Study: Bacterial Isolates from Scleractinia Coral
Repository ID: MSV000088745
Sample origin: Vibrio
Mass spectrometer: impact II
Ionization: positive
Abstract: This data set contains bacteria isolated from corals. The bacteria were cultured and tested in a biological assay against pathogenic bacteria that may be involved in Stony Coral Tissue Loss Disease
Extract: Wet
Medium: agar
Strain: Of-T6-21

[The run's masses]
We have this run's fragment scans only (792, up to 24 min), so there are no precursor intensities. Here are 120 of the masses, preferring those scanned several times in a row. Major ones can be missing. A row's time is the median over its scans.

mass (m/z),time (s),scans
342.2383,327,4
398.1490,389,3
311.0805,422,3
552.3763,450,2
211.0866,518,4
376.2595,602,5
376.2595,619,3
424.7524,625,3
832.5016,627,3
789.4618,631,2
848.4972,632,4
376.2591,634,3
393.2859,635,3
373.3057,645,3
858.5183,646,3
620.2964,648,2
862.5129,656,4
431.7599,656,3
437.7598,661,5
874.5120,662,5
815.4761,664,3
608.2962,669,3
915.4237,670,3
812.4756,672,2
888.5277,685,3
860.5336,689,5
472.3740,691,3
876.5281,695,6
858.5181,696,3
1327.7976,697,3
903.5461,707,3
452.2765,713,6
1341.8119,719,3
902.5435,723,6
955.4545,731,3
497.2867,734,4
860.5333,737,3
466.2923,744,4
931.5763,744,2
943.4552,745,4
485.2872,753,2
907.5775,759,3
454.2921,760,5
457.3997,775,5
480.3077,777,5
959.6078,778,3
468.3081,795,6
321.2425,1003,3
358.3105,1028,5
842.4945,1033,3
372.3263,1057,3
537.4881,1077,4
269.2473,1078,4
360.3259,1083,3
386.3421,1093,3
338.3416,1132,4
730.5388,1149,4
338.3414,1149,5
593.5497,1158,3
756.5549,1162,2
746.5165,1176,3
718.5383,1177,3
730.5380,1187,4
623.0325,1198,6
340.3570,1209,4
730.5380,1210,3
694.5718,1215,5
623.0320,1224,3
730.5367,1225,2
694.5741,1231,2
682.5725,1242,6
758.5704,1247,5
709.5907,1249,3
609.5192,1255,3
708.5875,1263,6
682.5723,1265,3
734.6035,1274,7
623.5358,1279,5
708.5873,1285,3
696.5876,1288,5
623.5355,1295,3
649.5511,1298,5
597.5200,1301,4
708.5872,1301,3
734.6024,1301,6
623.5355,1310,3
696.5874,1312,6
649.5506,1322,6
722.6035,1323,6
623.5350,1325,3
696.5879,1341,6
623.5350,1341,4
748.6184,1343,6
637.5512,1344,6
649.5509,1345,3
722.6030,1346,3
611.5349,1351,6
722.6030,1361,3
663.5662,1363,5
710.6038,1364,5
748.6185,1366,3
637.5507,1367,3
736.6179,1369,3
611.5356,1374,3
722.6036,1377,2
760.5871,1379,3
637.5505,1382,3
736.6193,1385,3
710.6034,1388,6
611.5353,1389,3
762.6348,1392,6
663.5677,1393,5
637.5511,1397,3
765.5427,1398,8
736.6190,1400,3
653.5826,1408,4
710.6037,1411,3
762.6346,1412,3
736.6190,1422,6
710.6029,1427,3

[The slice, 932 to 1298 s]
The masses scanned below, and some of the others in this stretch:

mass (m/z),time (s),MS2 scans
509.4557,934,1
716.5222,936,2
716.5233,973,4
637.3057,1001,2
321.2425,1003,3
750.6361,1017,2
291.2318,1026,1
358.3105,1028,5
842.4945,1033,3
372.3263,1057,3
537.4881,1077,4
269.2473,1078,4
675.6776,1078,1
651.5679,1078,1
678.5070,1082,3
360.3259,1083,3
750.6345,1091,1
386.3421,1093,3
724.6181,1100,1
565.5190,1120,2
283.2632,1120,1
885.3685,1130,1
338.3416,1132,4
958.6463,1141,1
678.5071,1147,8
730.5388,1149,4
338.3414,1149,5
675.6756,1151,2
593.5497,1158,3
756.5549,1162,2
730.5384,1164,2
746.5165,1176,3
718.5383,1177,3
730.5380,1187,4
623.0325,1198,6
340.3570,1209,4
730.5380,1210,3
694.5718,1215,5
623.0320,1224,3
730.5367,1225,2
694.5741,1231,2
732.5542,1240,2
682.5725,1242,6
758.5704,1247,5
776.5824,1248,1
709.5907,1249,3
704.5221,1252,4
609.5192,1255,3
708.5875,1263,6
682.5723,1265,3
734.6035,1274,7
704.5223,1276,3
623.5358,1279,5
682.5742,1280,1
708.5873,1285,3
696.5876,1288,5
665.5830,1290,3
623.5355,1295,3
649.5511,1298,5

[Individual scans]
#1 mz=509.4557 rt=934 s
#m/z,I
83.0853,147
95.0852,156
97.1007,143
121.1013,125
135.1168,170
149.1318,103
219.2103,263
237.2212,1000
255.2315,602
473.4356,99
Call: The ion is C32H61O4+.
Peak formulas, by exact mass:
  83.0853 C6H11+
  95.0852 C7H11+
  97.1007 C7H13+
  121.1013 C9H13+
  135.1168 C10H15+
  149.1318 C11H17+
  219.2103 C16H27+
  237.2212 C16H29O+
  255.2315 C16H31O2+
  473.4356 C32H57O2+ loss of 2 H2O

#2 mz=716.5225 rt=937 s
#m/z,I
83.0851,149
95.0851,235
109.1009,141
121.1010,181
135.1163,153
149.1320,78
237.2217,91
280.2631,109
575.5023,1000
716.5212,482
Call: [M+H]+ of PE 34:2, C39H74NO8P (rule-based lipid annotation).
Peak formulas, by exact mass:
  83.0851 C6H11+
  95.0851 C7H11+
  109.1009 C8H13+
  121.1010 C9H13+
  135.1163 C10H15+
  149.1320 C11H17+
  237.2217 C16H29O+
  280.2631 C18H34NO+
  575.5023 C37H67O4+ loss of C2H8NO4P
  716.5212 precursor

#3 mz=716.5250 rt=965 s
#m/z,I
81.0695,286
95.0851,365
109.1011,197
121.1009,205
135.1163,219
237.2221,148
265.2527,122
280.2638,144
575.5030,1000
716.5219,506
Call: [M+H]+ of PE 34:2, C39H74NO8P (rule-based lipid annotation).
Peak formulas, by exact mass:
  81.0695 C6H9+
  95.0851 C7H11+
  109.1011 C8H13+
  121.1009 C9H13+
  135.1163 C10H15+
  265.2527 C18H33O+
  280.2638 C18H34NO+
  575.5030 C37H67O4+ loss of C2H8NO4P
  716.5219 precursor

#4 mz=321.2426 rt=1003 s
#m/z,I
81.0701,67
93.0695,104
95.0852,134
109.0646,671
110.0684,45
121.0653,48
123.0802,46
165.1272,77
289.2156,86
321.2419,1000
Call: Ion C20H33O3+, likely [M+H]+ of C20H32O3; structure open.
Peak formulas, by exact mass:
  81.0701 C6H9+
  93.0695 C7H9+
  95.0852 C7H11+
  109.0646 C7H9O+
  121.0653 C8H9O+
  123.0802 C8H11O+ loss of C12H22O2
  165.1272 C11H17O+ loss of C9H16O2
  289.2156 C19H29O2+ loss of CH4O
  321.2419 precursor

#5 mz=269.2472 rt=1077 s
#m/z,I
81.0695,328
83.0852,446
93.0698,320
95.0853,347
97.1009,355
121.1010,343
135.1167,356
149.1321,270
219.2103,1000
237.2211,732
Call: The ion is C17H33O2+. Class: Fatty Acyls. Possibly formed in the source.
Peak formulas, by exact mass:
  81.0695 C6H9+ loss of C11H24O2
  83.0852 C6H11+ loss of C11H22O2
  93.0698 C7H9+
  95.0853 C7H11+ loss of C10H22O2
  97.1009 C7H13+ loss of C10H20O2
  121.1010 C9H13+
  135.1167 C10H15+
  219.2103 C16H27+
  237.2211 C16H29O+ loss of CH4O

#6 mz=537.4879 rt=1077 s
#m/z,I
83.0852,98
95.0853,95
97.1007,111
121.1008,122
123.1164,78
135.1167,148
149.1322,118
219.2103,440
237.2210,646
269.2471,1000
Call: The ion is C34H65O4+. Class: Fatty Acyls.
Peak formulas, by exact mass:
  83.0852 C6H11+
  95.0853 C7H11+
  97.1007 C7H13+
  121.1008 C9H13+
  123.1164 C9H15+
  135.1167 C10H15+
  149.1322 C11H17+
  219.2103 C16H27+
  237.2210 C16H29O+
  269.2471 C17H33O2+

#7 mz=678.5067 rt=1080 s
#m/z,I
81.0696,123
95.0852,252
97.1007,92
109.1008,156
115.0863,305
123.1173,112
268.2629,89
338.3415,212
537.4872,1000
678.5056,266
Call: PE 31:0, C36H72NO8P, [M+H]+; phosphatidylethanolamine by its class-specific fragments. Only the total of carbons and double bonds is known.
Peak formulas, by exact mass:
  81.0696 C6H9+
  95.0852 C7H11+
  97.1007 C7H13+
  109.1008 C8H13+
  123.1173 C9H15+
  268.2629 C17H34NO+
  338.3415 C22H44NO+
  537.4872 C34H65O4+ loss of C2H8NO4P
  678.5056 precursor

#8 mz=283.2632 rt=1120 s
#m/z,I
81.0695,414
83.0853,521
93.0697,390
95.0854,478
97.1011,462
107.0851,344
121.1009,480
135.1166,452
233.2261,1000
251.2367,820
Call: The ion is C18H35O2+. Class: Fatty Acyls.
Peak formulas, by exact mass:
  81.0695 C6H9+
  83.0853 C6H11+
  93.0697 C7H9+
  95.0854 C7H11+ loss of C11H24O2
  97.1011 C7H13+ loss of C11H22O2
  107.0851 C8H11+
  121.1009 C9H13+
  135.1166 C10H15+
  233.2261 C17H29+
  251.2367 C17H31O+ loss of CH4O

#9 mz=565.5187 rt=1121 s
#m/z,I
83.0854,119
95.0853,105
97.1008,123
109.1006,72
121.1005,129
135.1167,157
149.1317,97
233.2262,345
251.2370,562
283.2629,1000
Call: The ion is C36H69O4+. Class: Fatty Acyls.
Peak formulas, by exact mass:
  83.0854 C6H11+
  95.0853 C7H11+
  97.1008 C7H13+
  109.1006 C8H13+
  121.1005 C9H13+
  135.1167 C10H15+
  149.1317 C11H17+
  233.2262 C17H29+
  251.2370 C17H31O+
  283.2629 C18H35O2+

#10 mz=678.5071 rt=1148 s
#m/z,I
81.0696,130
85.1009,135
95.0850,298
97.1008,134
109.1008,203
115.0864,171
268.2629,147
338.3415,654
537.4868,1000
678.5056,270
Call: Fragments are those of a phosphatidylethanolamine. Mass fits PE 31:0, C36H72NO8P, as [M+H]+. Only the total of carbons and double bonds is known.
Peak formulas, by exact mass:
  81.0696 C6H9+
  85.1009 C6H13+
  95.0850 C7H11+
  97.1008 C7H13+
  109.1008 C8H13+
  268.2629 C17H34NO+
  338.3415 C22H44NO+
  537.4868 C34H65O4+ loss of C2H8NO4P
  678.5056 precursor

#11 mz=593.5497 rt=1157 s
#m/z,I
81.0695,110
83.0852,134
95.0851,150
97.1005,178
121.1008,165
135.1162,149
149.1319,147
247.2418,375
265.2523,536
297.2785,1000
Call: The ion is C38H73O4+. Class: Fatty Acyls.
Peak formulas, by exact mass:
  81.0695 C6H9+
  83.0852 C6H11+
  95.0851 C7H11+
  97.1005 C7H13+
  121.1008 C9H13+
  135.1162 C10H15+
  149.1319 C11H17+
  247.2418 C18H31+
  265.2523 C18H33O+
  297.2785 C19H37O2+

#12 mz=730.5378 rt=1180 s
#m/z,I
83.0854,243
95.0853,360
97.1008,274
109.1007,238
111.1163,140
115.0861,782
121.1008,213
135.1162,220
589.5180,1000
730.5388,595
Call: PE 35:2, C40H76NO8P, [M+H]+; phosphatidylethanolamine by its class-specific fragments.
Peak formulas, by exact mass:
  83.0854 C6H11+
  95.0853 C7H11+
  97.1008 C7H13+
  109.1007 C8H13+
  111.1163 C8H15+
  121.1008 C9H13+
  135.1162 C10H15+
  589.5180 C38H69O4+ loss of C2H8NO4P
  730.5388 precursor

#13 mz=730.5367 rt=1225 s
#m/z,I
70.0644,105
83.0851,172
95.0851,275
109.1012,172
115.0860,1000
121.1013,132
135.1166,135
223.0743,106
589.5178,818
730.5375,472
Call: [M+H]+ of PE 35:2, C40H76NO8P (rule-based lipid annotation).
Peak formulas, by exact mass:
  70.0644 C4H8N+
  83.0851 C6H11+
  95.0851 C7H11+
  109.1012 C8H13+
  121.1013 C9H13+
  135.1166 C10H15+
  223.0743 C15H11O2+
  589.5178 C38H69O4+ loss of C2H8NO4P
  730.5375 precursor

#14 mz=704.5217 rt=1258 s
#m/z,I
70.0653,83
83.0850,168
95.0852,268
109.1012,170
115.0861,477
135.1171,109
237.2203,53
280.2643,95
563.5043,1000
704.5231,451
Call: Lipid: PE 33:1 (C38H74NO8P, [M+H]+).
Peak formulas, by exact mass:
  70.0653 C4H8N+
  83.0850 C6H11+
  95.0852 C7H11+
  109.1012 C8H13+
  135.1171 C10H15+
  237.2203 C16H29O+
  563.5043 C36H67O4+ loss of C2H8NO4P
  704.5231 precursor

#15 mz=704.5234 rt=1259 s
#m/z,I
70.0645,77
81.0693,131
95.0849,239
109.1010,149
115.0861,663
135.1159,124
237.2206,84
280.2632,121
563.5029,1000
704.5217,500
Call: phosphatidylethanolamine; PE 33:1; C38H74NO8P; [M+H]+.
Peak formulas, by exact mass:
  70.0645 C4H8N+
  81.0693 C6H9+
  95.0849 C7H11+
  109.1010 C8H13+
  135.1159 C10H15+
  237.2206 C16H29O+
  280.2632 C18H34NO+
  563.5029 C36H67O4+ loss of C2H8NO4P
  704.5217 precursor

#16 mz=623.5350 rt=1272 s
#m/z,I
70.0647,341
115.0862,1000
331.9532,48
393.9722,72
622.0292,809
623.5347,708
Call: Ion C37H71N2O5+, likely [M+H]+ of C37H70N2O5; structure open. Class: Carboxylic acids and derivatives.
Peak formulas, by exact mass:
  70.0647 C4H8N+
  115.0862 C5H11N2O+
  623.5347 precursor

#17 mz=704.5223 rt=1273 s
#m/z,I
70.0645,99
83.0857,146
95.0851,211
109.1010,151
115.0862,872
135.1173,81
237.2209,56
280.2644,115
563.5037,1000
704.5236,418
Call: Level 3: PE 33:1 | C38H74NO8P | [M+H]+. Sum composition; the individual chains are not resolved.
Peak formulas, by exact mass:
  70.0645 C4H8N+
  83.0857 C6H11+
  95.0851 C7H11+
  109.1010 C8H13+
  135.1173 C10H15+
  237.2209 C16H29O+
  563.5037 C36H67O4+ loss of C2H8NO4P
  704.5236 precursor

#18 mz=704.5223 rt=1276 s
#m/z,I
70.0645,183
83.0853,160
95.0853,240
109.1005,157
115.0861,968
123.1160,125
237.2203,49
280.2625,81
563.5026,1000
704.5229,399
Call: Level 3: PE 33:1 | C38H74NO8P | [M+H]+.
Peak formulas, by exact mass:
  70.0645 C4H8N+
  83.0853 C6H11+
  95.0853 C7H11+
  109.1005 C8H13+
  123.1160 C9H15+
  237.2203 C16H29O+
  280.2625 C18H34NO+
  563.5026 C36H67O4+ loss of C2H8NO4P
  704.5229 precursor

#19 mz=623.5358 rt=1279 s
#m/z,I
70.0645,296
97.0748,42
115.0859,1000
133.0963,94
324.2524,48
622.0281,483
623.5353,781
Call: Ion C37H71N2O5+, likely [M+H]+ of C37H70N2O5; structure open. Class: Carboxylic acids and derivatives.
Candidates for C37H70N2O5 [M+H]+, with the chance of each:
  CCCCCCC=CCCCCCCCC(=O)OC(CCCCCCCCCCCCC)CC(=O)NC(CCCN)C(=O)O (in silico), p=12%
  CCCCCCC=CCCCCCCCC(=O)OC(CCCCCCCC)CCCCCCC(=O)NC(CCCN)C(=O)O, p=10%
  CCCCCCC=CCCCCCCCC(=O)OC(CCCCCCC)CCCCCCCC(=O)NC(CCCN)C(=O)O (in silico), p=3%
  other, p=75%
Peak formulas, by exact mass:
  70.0645 C4H8N+
  97.0748 C5H9N2+
  115.0859 C5H11N2O+
  133.0963 C5H13N2O2+
  324.2524 C19H34NO3+
  623.5353 precursor

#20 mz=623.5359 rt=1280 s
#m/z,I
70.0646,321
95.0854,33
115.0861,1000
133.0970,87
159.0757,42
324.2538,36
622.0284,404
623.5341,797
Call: Ion C37H71N2O5+, likely [M+H]+ of C37H70N2O5; structure open. Class: Carboxylic acids and derivatives.
Candidates for C37H70N2O5 [M+H]+, with the chance of each:
  CCCCCCC=CCCCCCCCC(=O)OC(CCCCCCCCCCCCC)CC(=O)NC(CCCN)C(=O)O (in silico), p=12%
  CCCCCCC=CCCCCCCCC(=O)OC(CCCCCCCC)CCCCCCC(=O)NC(CCCN)C(=O)O, p=10%
  CCCCCCC=CCCCCCCCC(=O)OC(CCCCCCC)CCCCCCCC(=O)NC(CCCN)C(=O)O (in silico), p=3%
  other, p=75%
Peak formulas, by exact mass:
  70.0646 C4H8N+
  115.0861 C5H11N2O+
  133.0970 C5H13N2O2+
  159.0757 C6H11N2O3+
  623.5341 precursor

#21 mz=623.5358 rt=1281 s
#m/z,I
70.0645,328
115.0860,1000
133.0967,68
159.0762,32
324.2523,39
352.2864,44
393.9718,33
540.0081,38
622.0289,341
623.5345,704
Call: Ion C37H71N2O5+, likely [M+H]+ of C37H70N2O5; structure open. Class: Carboxylic acids and derivatives.
Candidates for C37H70N2O5 [M+H]+, with the chance of each:
  CCCCCCC=CCCCCCCCC(=O)OC(CCCCCCCCCCCCC)CC(=O)NC(CCCN)C(=O)O (in silico), p=12%
  CCCCCCC=CCCCCCCCC(=O)OC(CCCCCCCC)CCCCCCC(=O)NC(CCCN)C(=O)O, p=10%
  CCCCCCC=CCCCCCCCC(=O)OC(CCCCCCC)CCCCCCCC(=O)NC(CCCN)C(=O)O (in silico), p=3%
  other, p=75%
Peak formulas, by exact mass:
  70.0645 C4H8N+
  115.0860 C5H11N2O+
  133.0967 C5H13N2O2+
  623.5345 precursor

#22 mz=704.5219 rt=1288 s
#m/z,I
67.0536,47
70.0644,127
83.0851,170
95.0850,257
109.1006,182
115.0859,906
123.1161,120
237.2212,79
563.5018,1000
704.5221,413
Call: PE 33:1, C38H74NO8P, [M+H]+; phosphatidylethanolamine by its class-specific fragments.
Peak formulas, by exact mass:
  67.0536 C5H7+
  70.0644 C4H8N+
  83.0851 C6H11+
  95.0850 C7H11+
  109.1006 C8H13+
  123.1161 C9H15+
  237.2212 C16H29O+
  563.5018 C36H67O4+ loss of C2H8NO4P
  704.5221 precursor

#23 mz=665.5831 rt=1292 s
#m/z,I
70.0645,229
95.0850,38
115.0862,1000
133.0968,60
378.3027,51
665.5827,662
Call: The ion is C40H77N2O5+. Class: Carboxylic acids and derivatives.
Peak formulas, by exact mass:
  70.0645 C4H8N+
  115.0862 C5H11N2O+
  133.0968 C5H13N2O2+
  665.5827 precursor

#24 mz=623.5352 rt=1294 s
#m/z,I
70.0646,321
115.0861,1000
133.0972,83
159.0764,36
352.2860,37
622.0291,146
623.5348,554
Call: Ion C37H71N2O5+, likely [M+H]+ of C37H70N2O5; structure open. Class: Carboxylic acids and derivatives.
Candidates for C37H70N2O5 [M+H]+, with the chance of each:
  CCCCCCC=CCCCCCCCC(=O)OC(CCCCCCCCCCCCC)CC(=O)NC(CCCN)C(=O)O (in silico), p=12%
  CCCCCCC=CCCCCCCCC(=O)OC(CCCCCCCC)CCCCCCC(=O)NC(CCCN)C(=O)O, p=10%
  CCCCCCC=CCCCCCCCC(=O)OC(CCCCCCC)CCCCCCCC(=O)NC(CCCN)C(=O)O (in silico), p=3%
  other, p=75%
Peak formulas, by exact mass:
  70.0646 C4H8N+
  115.0861 C5H11N2O+
  133.0972 C5H13N2O2+
  623.5348 precursor

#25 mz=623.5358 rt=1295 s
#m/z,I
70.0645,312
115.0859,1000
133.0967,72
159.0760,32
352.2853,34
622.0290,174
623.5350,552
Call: Ion C37H71N2O5+, likely [M+H]+ of C37H70N2O5; structure open. Class: Carboxylic acids and derivatives.
Candidates for C37H70N2O5 [M+H]+, with the chance of each:
  CCCCCCC=CCCCCCCCC(=O)OC(CCCCCCCCCCCCC)CC(=O)NC(CCCN)C(=O)O (in silico), p=12%
  CCCCCCC=CCCCCCCCC(=O)OC(CCCCCCCC)CCCCCCC(=O)NC(CCCN)C(=O)O, p=10%
  CCCCCCC=CCCCCCCCC(=O)OC(CCCCCCC)CCCCCCCC(=O)NC(CCCN)C(=O)O (in silico), p=3%
  other, p=75%
Peak formulas, by exact mass:
  70.0645 C4H8N+
  115.0859 C5H11N2O+
  133.0967 C5H13N2O2+
  623.5350 precursor

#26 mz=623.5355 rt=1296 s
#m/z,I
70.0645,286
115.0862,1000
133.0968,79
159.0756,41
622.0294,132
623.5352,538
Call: Ion C37H71N2O5+, likely [M+H]+ of C37H70N2O5; structure open. Class: Carboxylic acids and derivatives.
Candidates for C37H70N2O5 [M+H]+, with the chance of each:
  CCCCCCC=CCCCCCCCC(=O)OC(CCCCCCCCCCCCC)CC(=O)NC(CCCN)C(=O)O (in silico), p=12%
  CCCCCCC=CCCCCCCCC(=O)OC(CCCCCCCC)CCCCCCC(=O)NC(CCCN)C(=O)O, p=10%
  CCCCCCC=CCCCCCCCC(=O)OC(CCCCCCC)CCCCCCCC(=O)NC(CCCN)C(=O)O (in silico), p=3%
  other, p=75%
Peak formulas, by exact mass:
  70.0645 C4H8N+
  115.0862 C5H11N2O+
  133.0968 C5H13N2O2+
  159.0756 C6H11N2O3+
  623.5352 precursor

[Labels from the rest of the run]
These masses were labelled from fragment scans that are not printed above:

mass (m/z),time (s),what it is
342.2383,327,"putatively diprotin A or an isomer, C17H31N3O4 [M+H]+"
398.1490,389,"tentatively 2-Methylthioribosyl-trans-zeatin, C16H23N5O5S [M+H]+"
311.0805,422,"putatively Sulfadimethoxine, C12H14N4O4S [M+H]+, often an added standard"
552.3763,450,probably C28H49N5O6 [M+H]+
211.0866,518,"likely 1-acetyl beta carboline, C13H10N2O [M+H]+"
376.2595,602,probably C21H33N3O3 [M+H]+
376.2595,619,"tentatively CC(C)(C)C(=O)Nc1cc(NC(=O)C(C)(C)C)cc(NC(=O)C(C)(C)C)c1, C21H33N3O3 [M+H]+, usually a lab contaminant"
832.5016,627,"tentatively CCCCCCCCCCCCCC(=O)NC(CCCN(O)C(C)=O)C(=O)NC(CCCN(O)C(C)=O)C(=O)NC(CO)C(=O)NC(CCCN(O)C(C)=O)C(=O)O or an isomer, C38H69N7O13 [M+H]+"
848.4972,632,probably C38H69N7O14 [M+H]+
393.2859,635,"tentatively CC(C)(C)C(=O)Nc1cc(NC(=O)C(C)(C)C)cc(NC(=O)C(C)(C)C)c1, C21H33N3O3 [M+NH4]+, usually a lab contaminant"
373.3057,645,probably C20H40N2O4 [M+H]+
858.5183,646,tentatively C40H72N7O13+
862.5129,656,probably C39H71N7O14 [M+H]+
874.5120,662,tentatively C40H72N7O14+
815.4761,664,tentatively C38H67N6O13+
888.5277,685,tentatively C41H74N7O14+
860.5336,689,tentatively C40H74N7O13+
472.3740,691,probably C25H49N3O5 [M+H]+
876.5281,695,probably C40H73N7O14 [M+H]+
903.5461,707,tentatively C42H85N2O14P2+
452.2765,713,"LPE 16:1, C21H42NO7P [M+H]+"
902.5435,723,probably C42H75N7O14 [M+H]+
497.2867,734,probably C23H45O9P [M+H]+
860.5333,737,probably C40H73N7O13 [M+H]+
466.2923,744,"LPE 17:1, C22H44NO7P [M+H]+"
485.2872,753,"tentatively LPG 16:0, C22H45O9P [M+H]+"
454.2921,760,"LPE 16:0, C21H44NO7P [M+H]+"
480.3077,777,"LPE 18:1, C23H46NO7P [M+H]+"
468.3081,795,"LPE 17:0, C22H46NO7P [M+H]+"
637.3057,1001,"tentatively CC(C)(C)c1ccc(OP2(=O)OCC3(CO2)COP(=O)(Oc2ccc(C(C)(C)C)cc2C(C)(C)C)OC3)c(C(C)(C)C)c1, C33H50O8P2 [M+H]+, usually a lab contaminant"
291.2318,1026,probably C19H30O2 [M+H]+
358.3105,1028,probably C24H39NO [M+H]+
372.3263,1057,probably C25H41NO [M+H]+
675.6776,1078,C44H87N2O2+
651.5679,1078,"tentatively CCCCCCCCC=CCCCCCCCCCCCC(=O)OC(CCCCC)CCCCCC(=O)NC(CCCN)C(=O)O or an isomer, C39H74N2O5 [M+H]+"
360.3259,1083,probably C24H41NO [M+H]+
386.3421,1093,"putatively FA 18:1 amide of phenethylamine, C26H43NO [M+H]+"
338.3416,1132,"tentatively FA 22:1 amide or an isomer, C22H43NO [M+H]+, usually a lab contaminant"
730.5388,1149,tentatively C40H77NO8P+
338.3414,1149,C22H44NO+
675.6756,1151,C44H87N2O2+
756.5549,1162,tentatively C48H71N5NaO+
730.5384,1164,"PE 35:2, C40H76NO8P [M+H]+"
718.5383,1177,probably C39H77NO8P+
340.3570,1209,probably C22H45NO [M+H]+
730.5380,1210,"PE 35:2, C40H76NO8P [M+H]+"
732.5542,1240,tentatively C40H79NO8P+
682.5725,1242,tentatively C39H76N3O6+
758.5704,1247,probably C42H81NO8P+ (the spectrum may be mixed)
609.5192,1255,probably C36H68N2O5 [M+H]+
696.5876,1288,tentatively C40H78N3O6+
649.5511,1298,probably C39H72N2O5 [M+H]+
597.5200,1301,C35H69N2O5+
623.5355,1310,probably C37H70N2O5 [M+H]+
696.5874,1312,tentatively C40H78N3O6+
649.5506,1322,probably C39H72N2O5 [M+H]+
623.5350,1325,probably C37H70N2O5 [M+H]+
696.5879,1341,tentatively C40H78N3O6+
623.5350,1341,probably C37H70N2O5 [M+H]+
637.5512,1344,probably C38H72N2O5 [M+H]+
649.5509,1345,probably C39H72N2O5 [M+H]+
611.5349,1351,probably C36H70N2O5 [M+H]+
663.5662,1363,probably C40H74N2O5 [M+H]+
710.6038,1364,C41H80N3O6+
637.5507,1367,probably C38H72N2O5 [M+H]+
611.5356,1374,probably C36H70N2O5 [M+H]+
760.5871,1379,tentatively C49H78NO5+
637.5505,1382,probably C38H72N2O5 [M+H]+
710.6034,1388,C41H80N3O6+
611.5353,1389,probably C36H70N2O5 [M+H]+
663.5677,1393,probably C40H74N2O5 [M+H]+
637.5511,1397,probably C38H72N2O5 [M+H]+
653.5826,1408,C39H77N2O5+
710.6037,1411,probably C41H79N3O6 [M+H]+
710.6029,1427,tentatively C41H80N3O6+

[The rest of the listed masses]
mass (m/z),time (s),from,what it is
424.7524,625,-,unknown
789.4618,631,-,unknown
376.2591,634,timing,"probably [M+H]+ of the molecule that gives 393.2859 (C21H33N3O3), usually a lab contaminant"
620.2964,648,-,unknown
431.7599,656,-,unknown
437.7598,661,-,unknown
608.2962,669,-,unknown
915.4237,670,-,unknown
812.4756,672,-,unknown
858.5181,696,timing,probably [M+H-H2O]+ of the molecule that gives 876.5281 (C40H73N7O14)
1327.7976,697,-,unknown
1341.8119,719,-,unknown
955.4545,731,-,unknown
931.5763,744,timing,probably [2M+H]+ of the molecule that gives 466.2923 (LPE 17:1)
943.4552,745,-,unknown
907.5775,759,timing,probably [2M+H]+ of the molecule that gives 454.2921 (LPE 16:0)
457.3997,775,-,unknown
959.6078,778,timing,probably [2M+H]+ of the molecule that gives 480.3077 (LPE 18:1)
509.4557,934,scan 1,C32H61O4+
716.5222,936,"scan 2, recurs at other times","PE 34:2, C39H74NO8P [M+H]+ (perhaps background, or a peak's tail)"
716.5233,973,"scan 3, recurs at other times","PE 34:2, C39H74NO8P [M+H]+ (perhaps background, or a peak's tail)"
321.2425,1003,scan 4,probably C20H32O3 [M+H]+
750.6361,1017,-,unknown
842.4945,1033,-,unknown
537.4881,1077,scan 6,C34H65O4+
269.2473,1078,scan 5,C17H33O2+
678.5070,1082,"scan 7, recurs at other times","PE 31:0, C36H72NO8P [M+H]+ (perhaps background, or a peak's tail)"
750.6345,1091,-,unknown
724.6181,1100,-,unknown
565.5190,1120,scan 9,C36H69O4+
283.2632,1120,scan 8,C18H35O2+
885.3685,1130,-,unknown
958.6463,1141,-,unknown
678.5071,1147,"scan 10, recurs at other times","PE 31:0, C36H72NO8P [M+H]+ (perhaps background, or a peak's tail)"
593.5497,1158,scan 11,C38H73O4+
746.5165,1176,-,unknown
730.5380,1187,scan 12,"PE 35:2, C40H76NO8P [M+H]+"
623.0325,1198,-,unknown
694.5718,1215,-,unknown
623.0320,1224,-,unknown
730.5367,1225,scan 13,"PE 35:2, C40H76NO8P [M+H]+"
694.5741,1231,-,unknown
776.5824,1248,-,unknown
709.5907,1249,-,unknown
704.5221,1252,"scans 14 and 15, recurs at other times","PE 33:1, C38H74NO8P [M+H]+ (perhaps background, or a peak's tail)"
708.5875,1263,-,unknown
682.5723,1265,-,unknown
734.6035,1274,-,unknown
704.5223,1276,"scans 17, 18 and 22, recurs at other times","PE 33:1, C38H74NO8P [M+H]+ (perhaps background, or a peak's tail)"
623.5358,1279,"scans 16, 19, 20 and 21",probably C37H70N2O5 [M+H]+
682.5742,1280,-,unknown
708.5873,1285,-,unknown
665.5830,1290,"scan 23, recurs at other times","C40H77N2O5+ (perhaps background, or a peak's tail)"
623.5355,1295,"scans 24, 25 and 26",probably C37H70N2O5 [M+H]+
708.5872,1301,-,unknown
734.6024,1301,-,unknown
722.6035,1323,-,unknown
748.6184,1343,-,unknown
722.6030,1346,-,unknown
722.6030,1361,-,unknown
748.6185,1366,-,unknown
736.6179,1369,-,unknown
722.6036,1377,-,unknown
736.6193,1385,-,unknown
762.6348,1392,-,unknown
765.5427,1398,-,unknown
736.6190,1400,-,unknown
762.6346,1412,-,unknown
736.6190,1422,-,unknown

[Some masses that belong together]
- At 635 s, 2 masses probably come from one molecule, tentatively CC(C)(C)C(=O)Nc1cc(NC(=O)C(C)(C)C)cc(NC(=O)C(C)(C)C)c1 (C21H33N3O3), usually a lab contaminant: 393.2859 [M+NH4]+ and 376.2591 [M+H]+.
- At 695 s, 2 masses probably come from one molecule, C40H73N7O14: 876.5281 [M+H]+ and 858.5181 [M+H-H2O]+.
- At 744 s, 2 masses probably come from one molecule, LPE 17:1 (C22H44NO7P): 466.2923 [M+H]+ and 931.5763 [2M+H]+.
- At 760 s, 2 masses probably come from one molecule, LPE 16:0 (C21H44NO7P): 454.2921 [M+H]+ and 907.5775 [2M+H]+.
- At 777 s, 2 masses probably come from one molecule, LPE 18:1 (C23H46NO7P): 480.3077 [M+H]+ and 959.6078 [2M+H]+.